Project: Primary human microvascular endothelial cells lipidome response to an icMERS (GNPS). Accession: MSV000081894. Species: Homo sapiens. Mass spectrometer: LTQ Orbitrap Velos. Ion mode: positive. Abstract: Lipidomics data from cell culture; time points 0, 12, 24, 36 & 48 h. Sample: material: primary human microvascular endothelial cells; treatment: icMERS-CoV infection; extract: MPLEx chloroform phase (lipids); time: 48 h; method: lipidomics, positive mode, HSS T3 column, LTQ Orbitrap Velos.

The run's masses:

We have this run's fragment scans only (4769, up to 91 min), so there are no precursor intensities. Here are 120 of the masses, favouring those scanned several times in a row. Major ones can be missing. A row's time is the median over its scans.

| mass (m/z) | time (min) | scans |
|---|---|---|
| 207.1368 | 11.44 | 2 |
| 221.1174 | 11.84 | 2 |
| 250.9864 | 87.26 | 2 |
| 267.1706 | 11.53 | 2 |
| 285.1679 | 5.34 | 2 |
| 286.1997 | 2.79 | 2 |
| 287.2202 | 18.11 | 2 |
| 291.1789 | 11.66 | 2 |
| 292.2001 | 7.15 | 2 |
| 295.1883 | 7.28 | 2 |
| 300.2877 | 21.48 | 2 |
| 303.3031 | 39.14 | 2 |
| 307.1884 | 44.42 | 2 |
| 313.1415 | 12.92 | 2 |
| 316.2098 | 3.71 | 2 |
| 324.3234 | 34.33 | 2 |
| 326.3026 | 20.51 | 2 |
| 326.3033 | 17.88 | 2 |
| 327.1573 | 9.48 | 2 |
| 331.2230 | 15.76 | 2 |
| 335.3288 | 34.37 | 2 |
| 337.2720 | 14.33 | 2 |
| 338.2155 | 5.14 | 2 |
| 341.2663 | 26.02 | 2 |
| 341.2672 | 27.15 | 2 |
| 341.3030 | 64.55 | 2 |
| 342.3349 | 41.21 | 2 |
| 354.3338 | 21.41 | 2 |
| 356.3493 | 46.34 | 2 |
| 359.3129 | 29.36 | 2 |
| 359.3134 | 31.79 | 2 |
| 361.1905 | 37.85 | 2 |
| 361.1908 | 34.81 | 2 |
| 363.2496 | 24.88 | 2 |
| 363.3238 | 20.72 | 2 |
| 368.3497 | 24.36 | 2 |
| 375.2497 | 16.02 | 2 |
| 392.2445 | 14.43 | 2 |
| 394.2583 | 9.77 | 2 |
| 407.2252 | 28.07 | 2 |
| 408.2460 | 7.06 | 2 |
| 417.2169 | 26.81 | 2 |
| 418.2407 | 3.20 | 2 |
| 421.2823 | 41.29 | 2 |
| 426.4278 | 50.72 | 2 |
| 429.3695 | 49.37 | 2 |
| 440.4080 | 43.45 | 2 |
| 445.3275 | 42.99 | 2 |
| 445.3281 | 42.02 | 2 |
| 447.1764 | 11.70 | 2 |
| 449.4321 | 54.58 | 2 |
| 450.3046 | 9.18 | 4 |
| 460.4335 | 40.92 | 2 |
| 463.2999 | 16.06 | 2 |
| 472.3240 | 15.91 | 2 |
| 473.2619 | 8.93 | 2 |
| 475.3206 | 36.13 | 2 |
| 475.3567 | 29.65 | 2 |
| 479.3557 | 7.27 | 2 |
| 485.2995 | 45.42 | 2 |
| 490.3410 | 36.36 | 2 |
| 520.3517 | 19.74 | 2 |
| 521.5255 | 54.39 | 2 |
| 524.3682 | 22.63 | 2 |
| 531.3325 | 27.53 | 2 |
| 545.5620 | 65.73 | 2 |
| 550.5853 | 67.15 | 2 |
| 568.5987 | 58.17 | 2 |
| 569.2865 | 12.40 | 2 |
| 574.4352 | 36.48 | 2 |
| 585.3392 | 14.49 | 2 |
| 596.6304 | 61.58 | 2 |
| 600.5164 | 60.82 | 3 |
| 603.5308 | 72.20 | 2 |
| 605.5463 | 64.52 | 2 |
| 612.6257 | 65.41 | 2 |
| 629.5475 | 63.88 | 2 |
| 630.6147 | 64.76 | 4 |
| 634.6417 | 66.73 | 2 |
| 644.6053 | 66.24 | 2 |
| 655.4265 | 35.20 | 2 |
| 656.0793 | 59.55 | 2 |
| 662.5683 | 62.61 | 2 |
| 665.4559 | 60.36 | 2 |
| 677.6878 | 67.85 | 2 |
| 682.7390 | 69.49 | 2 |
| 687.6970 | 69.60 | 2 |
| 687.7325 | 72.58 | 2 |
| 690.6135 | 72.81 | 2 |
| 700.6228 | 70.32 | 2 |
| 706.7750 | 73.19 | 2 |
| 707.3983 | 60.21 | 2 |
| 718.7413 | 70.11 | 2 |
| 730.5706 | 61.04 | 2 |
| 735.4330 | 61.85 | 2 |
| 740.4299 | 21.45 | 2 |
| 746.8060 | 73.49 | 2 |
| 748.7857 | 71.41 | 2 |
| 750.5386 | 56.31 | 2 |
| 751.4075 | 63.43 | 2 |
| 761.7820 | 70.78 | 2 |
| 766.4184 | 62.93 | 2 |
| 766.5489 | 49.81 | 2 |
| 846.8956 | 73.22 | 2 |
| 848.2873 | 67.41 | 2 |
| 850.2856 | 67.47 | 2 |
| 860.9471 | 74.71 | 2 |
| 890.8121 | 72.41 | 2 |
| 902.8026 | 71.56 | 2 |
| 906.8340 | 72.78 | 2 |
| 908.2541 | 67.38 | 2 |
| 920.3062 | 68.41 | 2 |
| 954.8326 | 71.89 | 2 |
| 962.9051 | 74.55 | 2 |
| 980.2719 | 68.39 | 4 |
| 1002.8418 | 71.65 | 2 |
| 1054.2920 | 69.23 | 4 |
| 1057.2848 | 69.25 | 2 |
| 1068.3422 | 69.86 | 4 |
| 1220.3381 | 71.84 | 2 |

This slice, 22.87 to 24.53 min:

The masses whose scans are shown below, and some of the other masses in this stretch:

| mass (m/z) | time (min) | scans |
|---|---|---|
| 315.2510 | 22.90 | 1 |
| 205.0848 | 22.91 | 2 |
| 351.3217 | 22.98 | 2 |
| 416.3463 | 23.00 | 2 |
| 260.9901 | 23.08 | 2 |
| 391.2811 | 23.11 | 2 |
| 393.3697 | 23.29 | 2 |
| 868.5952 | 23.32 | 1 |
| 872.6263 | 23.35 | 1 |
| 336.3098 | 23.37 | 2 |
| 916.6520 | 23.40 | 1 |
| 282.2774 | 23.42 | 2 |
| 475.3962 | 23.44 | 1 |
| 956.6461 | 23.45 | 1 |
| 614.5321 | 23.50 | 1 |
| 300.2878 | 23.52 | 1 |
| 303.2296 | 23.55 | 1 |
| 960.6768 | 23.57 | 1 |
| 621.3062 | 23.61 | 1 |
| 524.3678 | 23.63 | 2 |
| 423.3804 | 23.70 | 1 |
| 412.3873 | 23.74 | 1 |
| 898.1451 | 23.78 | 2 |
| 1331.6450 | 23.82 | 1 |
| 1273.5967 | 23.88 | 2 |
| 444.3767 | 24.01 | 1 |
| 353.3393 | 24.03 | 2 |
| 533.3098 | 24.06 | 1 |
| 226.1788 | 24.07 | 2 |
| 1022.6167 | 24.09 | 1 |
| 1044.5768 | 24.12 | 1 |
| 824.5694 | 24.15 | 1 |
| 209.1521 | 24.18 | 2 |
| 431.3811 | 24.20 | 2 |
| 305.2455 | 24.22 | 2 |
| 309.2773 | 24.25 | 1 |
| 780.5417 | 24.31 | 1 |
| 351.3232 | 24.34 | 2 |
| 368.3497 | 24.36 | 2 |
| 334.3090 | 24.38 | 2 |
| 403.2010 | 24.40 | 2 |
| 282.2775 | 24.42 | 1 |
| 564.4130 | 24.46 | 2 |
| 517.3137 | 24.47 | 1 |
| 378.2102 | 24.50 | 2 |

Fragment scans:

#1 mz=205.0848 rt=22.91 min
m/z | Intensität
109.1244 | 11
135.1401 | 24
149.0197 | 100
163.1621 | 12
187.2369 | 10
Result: C12H13O3+; most likely C12H12O3 as [M+H]+. No structure assigned. Some main peaks are unassigned, so the spectrum may be mixed.

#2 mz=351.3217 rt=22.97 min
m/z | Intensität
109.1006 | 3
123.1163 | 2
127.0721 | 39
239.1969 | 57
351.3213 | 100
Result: By mass alone: 109.1006 C8H13+. Formula candidates: C21H44NaO2+ 0.13. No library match.

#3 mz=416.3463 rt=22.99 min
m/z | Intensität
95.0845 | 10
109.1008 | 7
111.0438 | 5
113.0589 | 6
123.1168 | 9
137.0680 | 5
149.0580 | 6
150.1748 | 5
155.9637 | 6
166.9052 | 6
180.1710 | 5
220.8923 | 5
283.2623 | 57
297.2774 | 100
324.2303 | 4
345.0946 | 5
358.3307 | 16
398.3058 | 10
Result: By mass alone: 123.1168 C9H15+, 109.1008 C8H13+, 95.0845 C7H11+. Formula candidates: C22H46N3O4+ 0.47. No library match.

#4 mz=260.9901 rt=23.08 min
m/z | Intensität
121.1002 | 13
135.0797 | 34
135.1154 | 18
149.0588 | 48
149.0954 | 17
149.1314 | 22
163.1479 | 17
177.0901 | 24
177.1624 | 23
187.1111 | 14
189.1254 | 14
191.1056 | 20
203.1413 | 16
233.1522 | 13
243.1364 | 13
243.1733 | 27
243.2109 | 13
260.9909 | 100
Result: No confident formula. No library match.

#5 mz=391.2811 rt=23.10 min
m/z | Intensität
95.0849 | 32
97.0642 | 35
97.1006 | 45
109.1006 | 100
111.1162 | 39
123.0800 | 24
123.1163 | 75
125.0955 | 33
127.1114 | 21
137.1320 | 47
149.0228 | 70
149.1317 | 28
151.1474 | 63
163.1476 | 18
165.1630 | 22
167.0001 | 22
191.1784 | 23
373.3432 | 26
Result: Tentative composition C24H39O4+. Estimated probability 0.50.
Annotated peaks: m/z 95.0849 C7H11+; m/z 97.0642 C6H9O+; m/z 97.1006 C7H13+; m/z 109.1006 C8H13+; m/z 111.1162 C8H15+; m/z 123.0800 C8H11O+; m/z 123.1163 C9H15+; m/z 125.0955 C8H13O+; m/z 127.1114 C8H15O+; m/z 137.1320 C10H17+; m/z 149.0228 C8H5O3+; m/z 149.1317 C11H17+; m/z 151.1474 C11H19+; m/z 163.1476 C12H19+; m/z 165.1630 C12H21+; m/z 191.1784 C14H23+

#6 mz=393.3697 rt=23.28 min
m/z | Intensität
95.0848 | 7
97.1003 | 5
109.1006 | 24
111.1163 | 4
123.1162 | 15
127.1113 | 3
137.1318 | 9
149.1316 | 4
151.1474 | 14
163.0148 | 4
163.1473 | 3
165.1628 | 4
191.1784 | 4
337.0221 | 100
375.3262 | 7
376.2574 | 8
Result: Tentative composition C26H49O2+. A better scan would help confirm this.

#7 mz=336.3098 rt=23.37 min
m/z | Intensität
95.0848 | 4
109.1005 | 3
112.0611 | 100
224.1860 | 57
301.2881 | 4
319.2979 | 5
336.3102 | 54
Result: Tentatively CC(C)(C)CC(C)(C)Nc1ncnc(NC(C)(C)CC(C)(C)C)n1 (C19H37N5, [M+H]+). Estimated probability 0.53.
Annotated peaks: m/z 95.0848 C7H11+; m/z 224.1860 C11H22N5+; m/z 336.3102 C19H38N5+ (precursor)
Candidates for C19H37N5 [M+H]+, with the chance of each: CC(C)(C)CC(C)(C)Nc1ncnc(NC(C)(C)CC(C)(C)C)n1 0.53; 2-N,4-N-bis(2-ethylhexyl)-1,3,5-triazine-2,4-diamine, CCCCC(CC)CNc1ncnc(NCC(CC)CCCC)n1 0.06; CCC(C)(C)C(C)(C)Nc1ncnc(NC(C)(C)C(C)(C)CC)n1 0.04; none of these 0.37

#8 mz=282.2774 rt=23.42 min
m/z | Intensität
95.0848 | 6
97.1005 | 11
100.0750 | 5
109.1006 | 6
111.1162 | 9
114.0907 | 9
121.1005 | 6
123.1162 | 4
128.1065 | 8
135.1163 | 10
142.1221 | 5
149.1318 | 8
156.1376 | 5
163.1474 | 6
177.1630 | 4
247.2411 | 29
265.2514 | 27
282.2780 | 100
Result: Tentatively the lipid FA 18:1 amide (C18H35NO, [M+H]+). Estimated probability 0.53.
Annotated peaks: m/z 95.0848 C7H11+; m/z 97.1005 C7H13+; m/z 100.0750 C5H10NO+; m/z 109.1006 C8H13+; m/z 111.1162 C8H15+; m/z 114.0907 C6H12NO+; m/z 121.1005 C9H13+; m/z 123.1162 C9H15+; m/z 128.1065 C7H14NO+; m/z 135.1163 C10H15+; m/z 142.1221 C8H16NO+; m/z 149.1318 C11H17+; m/z 156.1376 C9H18NO+; m/z 247.2411 C18H31+ loss of H2O + NH3; m/z 265.2514 C18H33O+ loss of NH3; m/z 282.2780 C18H36NO+ (precursor)

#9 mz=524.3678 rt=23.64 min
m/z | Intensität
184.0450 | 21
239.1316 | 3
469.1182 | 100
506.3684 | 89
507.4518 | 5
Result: Ion formula C26H55NO7P+; adduct and structure open. Some main peaks are unassigned, so the spectrum may be mixed.

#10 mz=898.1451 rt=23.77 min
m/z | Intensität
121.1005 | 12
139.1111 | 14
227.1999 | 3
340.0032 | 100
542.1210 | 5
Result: By mass alone: 139.1111 C9H15O+, 121.1005 C9H13+. No confident formula. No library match.

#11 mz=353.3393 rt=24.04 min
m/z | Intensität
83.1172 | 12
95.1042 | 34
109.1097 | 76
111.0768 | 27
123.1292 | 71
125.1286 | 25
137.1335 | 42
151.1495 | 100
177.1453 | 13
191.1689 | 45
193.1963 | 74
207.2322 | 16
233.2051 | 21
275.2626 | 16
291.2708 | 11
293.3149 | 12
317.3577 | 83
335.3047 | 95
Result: Ion formula C23H45O2+; adduct and structure open. A better scan would help confirm this. Some main peaks are unassigned, so the spectrum may be mixed.

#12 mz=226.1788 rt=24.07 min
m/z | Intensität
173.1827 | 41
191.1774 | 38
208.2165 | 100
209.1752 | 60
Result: Tentative composition C13H24NO2+. Some main peaks are unassigned, so the spectrum may be mixed.

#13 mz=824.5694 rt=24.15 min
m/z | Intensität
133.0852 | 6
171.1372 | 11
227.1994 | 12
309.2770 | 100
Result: Tentative composition C42H82NO14+. Estimated probability 0.70.
Annotated peaks: m/z 133.0852 C6H13O3+; m/z 171.1372 C10H19O2+; m/z 227.1994 C14H27O2+; m/z 309.2770 C20H37O2+
Candidates for C42H78O14 [M+NH4]+, with the chance of each: CCCCCCCCC=CCCCCCCCC(=O)OCCOCCOCCOCCOCCOCCOCCOCCOCCOC(=O)CCCCC(=O)O (in silico) 0.16; none of these 0.84

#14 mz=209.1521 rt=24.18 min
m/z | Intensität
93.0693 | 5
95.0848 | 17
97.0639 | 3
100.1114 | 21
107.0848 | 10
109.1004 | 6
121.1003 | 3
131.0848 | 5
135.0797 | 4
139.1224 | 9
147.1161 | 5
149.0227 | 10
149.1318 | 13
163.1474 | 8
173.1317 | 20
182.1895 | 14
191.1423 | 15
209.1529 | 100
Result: C13H21O2+; most likely C13H20O2 as [M+H]+. No structure assigned. Estimated probability 0.75.
Annotated peaks: m/z 93.0693 C7H9+; m/z 95.0848 C7H11+; m/z 97.0639 C6H9O+; m/z 107.0848 C8H11+; m/z 109.1004 C8H13+; m/z 121.1003 C9H13+ loss of C4H8O2; m/z 131.0848 C10H11+; m/z 135.0797 C9H11O+ loss of C4H10O; m/z 147.1161 C11H15+ loss of C2H6O2; m/z 149.1318 C11H17+ loss of C2H4O2; m/z 163.1474 C12H19+ loss of CH2O2; m/z 173.1317 C13H17+ loss of 2 H2O; m/z 191.1423 C13H19O+ loss of H2O; m/z 209.1529 C13H21O2+ (precursor)

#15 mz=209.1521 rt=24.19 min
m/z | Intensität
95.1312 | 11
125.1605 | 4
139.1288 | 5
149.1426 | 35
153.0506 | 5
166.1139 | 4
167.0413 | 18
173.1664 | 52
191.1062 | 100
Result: Ion formula C13H21O2+; adduct and structure open. A better scan would help confirm this. Some main peaks are unassigned, so the spectrum may be mixed.

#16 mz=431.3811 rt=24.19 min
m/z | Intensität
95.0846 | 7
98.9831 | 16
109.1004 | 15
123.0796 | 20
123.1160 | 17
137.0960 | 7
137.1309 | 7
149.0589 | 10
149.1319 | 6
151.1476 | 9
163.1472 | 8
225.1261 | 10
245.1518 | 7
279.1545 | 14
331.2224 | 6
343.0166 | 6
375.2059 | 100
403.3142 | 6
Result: By mass alone: 163.1472 C12H19+, 151.1476 C11H19+, 149.1319 C11H17+, 137.0960 C9H13O+, 123.1160 C9H15+, 123.0796 C8H11O+, 109.1004 C8H13+, 95.0846 C7H11+. No confident formula. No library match.

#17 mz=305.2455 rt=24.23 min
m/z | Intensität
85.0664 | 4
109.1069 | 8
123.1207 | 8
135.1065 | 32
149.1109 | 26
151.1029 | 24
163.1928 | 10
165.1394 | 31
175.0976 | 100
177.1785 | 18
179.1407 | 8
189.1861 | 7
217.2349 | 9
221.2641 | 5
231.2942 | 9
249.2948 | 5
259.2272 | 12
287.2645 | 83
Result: Tentative composition C20H33O2+. A better scan would help confirm this. Some main peaks are unassigned, so the spectrum may be mixed.

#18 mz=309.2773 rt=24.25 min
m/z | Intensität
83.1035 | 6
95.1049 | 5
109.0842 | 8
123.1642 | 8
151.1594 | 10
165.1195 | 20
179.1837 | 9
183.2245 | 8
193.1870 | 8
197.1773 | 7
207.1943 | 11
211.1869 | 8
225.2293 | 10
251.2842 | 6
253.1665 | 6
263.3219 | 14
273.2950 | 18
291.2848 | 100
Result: Ion formula C20H37O2+; adduct and structure open. A better scan would help confirm this. Some main peaks are unassigned, so the spectrum may be mixed.

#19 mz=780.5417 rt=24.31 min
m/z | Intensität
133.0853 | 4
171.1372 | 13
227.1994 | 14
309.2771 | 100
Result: C40H78NO13+; most likely C40H74O13 as [M+NH4]+. No structure assigned. Estimated probability 0.83.
Annotated peaks: m/z 133.0853 C6H13O3+; m/z 171.1372 C10H19O2+; m/z 227.1994 C14H27O2+; m/z 309.2771 C20H37O2+
Candidates for C40H74O13 [M+NH4]+, with the chance of each: CCCCCCCCC=CCCCCCCCC(=O)OCCOCCOCCOCCOCCOCCOCCOCCOC(=O)CCCCC(=O)O (in silico) 0.19; none of these 0.81

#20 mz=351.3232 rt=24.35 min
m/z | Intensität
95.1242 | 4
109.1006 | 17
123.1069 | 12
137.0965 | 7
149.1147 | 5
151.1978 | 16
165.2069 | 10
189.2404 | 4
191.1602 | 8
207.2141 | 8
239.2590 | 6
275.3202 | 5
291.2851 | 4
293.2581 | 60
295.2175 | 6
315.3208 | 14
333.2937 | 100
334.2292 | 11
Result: Ion formula C23H43O2+; adduct and structure open. A better scan would help confirm this. Some main peaks are unassigned, so the spectrum may be mixed.

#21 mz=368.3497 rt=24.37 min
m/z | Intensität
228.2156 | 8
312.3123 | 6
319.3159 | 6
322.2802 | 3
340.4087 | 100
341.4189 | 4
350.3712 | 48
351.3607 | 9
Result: Tentative composition C23H46NO2+. A better scan would help confirm this. Some main peaks are unassigned, so the spectrum may be mixed.

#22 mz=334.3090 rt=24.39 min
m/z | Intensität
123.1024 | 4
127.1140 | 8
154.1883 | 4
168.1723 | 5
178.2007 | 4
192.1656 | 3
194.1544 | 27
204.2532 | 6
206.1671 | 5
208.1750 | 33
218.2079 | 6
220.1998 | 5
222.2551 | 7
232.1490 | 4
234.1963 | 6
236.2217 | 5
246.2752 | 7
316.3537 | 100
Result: Ion formula C22H40NO+; adduct and structure open. A better scan would help confirm this. Some main peaks are unassigned, so the spectrum may be mixed.

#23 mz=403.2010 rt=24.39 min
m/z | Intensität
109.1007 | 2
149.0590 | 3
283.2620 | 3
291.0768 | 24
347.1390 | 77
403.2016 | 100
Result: Tentative composition C23H32O4P+. Estimated probability 0.67.
Annotated peaks: m/z 291.0768 C15H16O4P+; m/z 347.1390 C19H24O4P+ loss of C4H8; m/z 403.2016 C23H32O4P+ (precursor)
Candidates for C23H31O4P [M+H]+, with the chance of each: Cc1cc2c(c(C(C)(C)C)c1)OP(=O)(O)Oc1c(cc(C)cc1C(C)(C)C)C2 0.46; none of these 0.54

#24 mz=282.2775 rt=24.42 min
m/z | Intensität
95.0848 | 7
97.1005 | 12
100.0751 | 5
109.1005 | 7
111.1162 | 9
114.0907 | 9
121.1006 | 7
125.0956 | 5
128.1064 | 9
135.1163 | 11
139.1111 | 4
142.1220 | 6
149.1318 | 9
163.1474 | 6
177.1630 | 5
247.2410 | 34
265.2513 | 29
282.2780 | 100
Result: Tentatively the lipid FA 18:1 amide (C18H35NO, [M+H]+). Estimated probability 0.53.
Annotated peaks: m/z 95.0848 C7H11+; m/z 97.1005 C7H13+; m/z 100.0751 C5H10NO+; m/z 109.1005 C8H13+; m/z 111.1162 C8H15+; m/z 114.0907 C6H12NO+; m/z 121.1006 C9H13+; m/z 125.0956 C8H13O+; m/z 128.1064 C7H14NO+; m/z 135.1163 C10H15+; m/z 139.1111 C9H15O+; m/z 142.1220 C8H16NO+; m/z 149.1318 C11H17+; m/z 247.2410 C18H31+ loss of H2O + NH3; m/z 265.2513 C18H33O+ loss of NH3; m/z 282.2780 C18H36NO+ (precursor)

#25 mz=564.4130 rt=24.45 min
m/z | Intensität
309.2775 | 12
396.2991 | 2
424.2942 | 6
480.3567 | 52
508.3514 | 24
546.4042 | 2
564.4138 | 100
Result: Tentative composition C35H54N3O3+. Estimated probability 0.52.
Annotated peaks: m/z 309.2775 C20H37O2+; m/z 424.2942 C26H38N3O2+; m/z 480.3567 C30H46N3O2+ loss of C5H8O; m/z 508.3514 C31H46N3O3+ loss of C4H8; m/z 564.4138 C35H54N3O3+ (precursor)

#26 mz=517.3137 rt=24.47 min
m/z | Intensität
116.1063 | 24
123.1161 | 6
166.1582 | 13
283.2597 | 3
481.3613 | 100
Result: By mass alone: 166.1582 C11H20N+, 123.1161 C9H15+, 116.1063 C6H14NO+. No confident formula. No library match.

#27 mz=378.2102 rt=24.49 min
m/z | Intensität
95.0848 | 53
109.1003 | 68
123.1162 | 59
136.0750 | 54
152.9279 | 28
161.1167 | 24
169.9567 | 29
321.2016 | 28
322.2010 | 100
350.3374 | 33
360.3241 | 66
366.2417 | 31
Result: By mass alone: 161.1167 C8H17O3+, 136.0750 C8H10NO+, 123.1162 C9H15+, 109.1003 C8H13+, 95.0848 C7H11+. Possible markers: 136.0750 (tyrosine immonium). No confident formula. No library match.

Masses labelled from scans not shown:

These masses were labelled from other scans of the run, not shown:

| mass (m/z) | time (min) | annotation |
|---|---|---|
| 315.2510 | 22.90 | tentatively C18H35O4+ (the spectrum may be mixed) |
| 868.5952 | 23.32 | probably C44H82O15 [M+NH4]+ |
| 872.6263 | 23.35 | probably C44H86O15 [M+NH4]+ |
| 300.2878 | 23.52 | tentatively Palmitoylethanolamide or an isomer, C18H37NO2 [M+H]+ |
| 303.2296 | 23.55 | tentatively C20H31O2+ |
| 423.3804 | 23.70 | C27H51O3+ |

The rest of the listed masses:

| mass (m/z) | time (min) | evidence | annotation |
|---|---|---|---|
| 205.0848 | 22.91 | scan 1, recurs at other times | probably C12H12O3 [M+H]+ (the spectrum may be mixed) (perhaps background, or a peak's tail) |
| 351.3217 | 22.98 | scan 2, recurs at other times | no label (perhaps background, or a peak's tail) |
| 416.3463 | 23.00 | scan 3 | no label |
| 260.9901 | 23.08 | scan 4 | no label |
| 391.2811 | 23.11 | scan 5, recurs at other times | tentatively C24H39O4+ (perhaps background, or a peak's tail) |
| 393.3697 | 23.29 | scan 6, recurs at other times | tentatively C26H49O2+ (perhaps background, or a peak's tail) |
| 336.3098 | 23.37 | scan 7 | tentatively CC(C)(C)CC(C)(C)Nc1ncnc(NC(C)(C)CC(C)(C)C)n1, C19H37N5 [M+H]+, usually a lab contaminant |
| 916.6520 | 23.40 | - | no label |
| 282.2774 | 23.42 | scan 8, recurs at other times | tentatively FA 18:1 amide, C18H35NO [M+H]+, usually a lab contaminant (perhaps background, or a peak's tail) |
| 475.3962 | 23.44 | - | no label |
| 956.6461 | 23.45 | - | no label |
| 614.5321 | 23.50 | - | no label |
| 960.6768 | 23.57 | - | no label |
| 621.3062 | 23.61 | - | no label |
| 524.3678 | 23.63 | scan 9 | probably C26H55NO7P+ (the spectrum may be mixed) |
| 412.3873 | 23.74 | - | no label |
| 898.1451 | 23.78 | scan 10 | no label |
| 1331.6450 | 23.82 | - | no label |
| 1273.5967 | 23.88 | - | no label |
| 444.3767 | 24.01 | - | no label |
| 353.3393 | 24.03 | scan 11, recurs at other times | probably C23H45O2+ (the spectrum may be mixed) (perhaps background, or a peak's tail) |
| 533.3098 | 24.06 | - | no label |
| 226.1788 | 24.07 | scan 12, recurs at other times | tentatively C13H24NO2+ (the spectrum may be mixed) (perhaps background, or a peak's tail) |
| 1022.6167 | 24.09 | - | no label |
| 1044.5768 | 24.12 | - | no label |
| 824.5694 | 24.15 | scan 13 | tentatively C42H82NO14+ |
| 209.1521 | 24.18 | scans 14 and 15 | probably C13H20O2 [M+H]+ |
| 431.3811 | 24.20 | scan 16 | no label |
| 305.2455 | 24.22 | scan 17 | tentatively C20H33O2+ (the spectrum may be mixed) |
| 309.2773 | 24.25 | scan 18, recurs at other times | probably C20H37O2+ (the spectrum may be mixed) (perhaps background, or a peak's tail) |
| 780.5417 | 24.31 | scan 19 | probably C40H74O13 [M+NH4]+ |
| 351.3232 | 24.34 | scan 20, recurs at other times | probably C23H43O2+ (the spectrum may be mixed) (perhaps background, or a peak's tail) |
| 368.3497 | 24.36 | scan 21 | tentatively C23H46NO2+ (the spectrum may be mixed) |
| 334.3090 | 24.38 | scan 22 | probably C22H40NO+ (the spectrum may be mixed) |
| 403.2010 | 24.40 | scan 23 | tentatively C23H32O4P+ |
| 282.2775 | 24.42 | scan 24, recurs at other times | tentatively FA 18:1 amide, C18H35NO [M+H]+, usually a lab contaminant (perhaps background, or a peak's tail) |
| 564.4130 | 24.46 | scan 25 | tentatively C35H54N3O3+ |
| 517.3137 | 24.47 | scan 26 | no label |
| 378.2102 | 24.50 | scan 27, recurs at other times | no label (perhaps background, or a peak's tail) |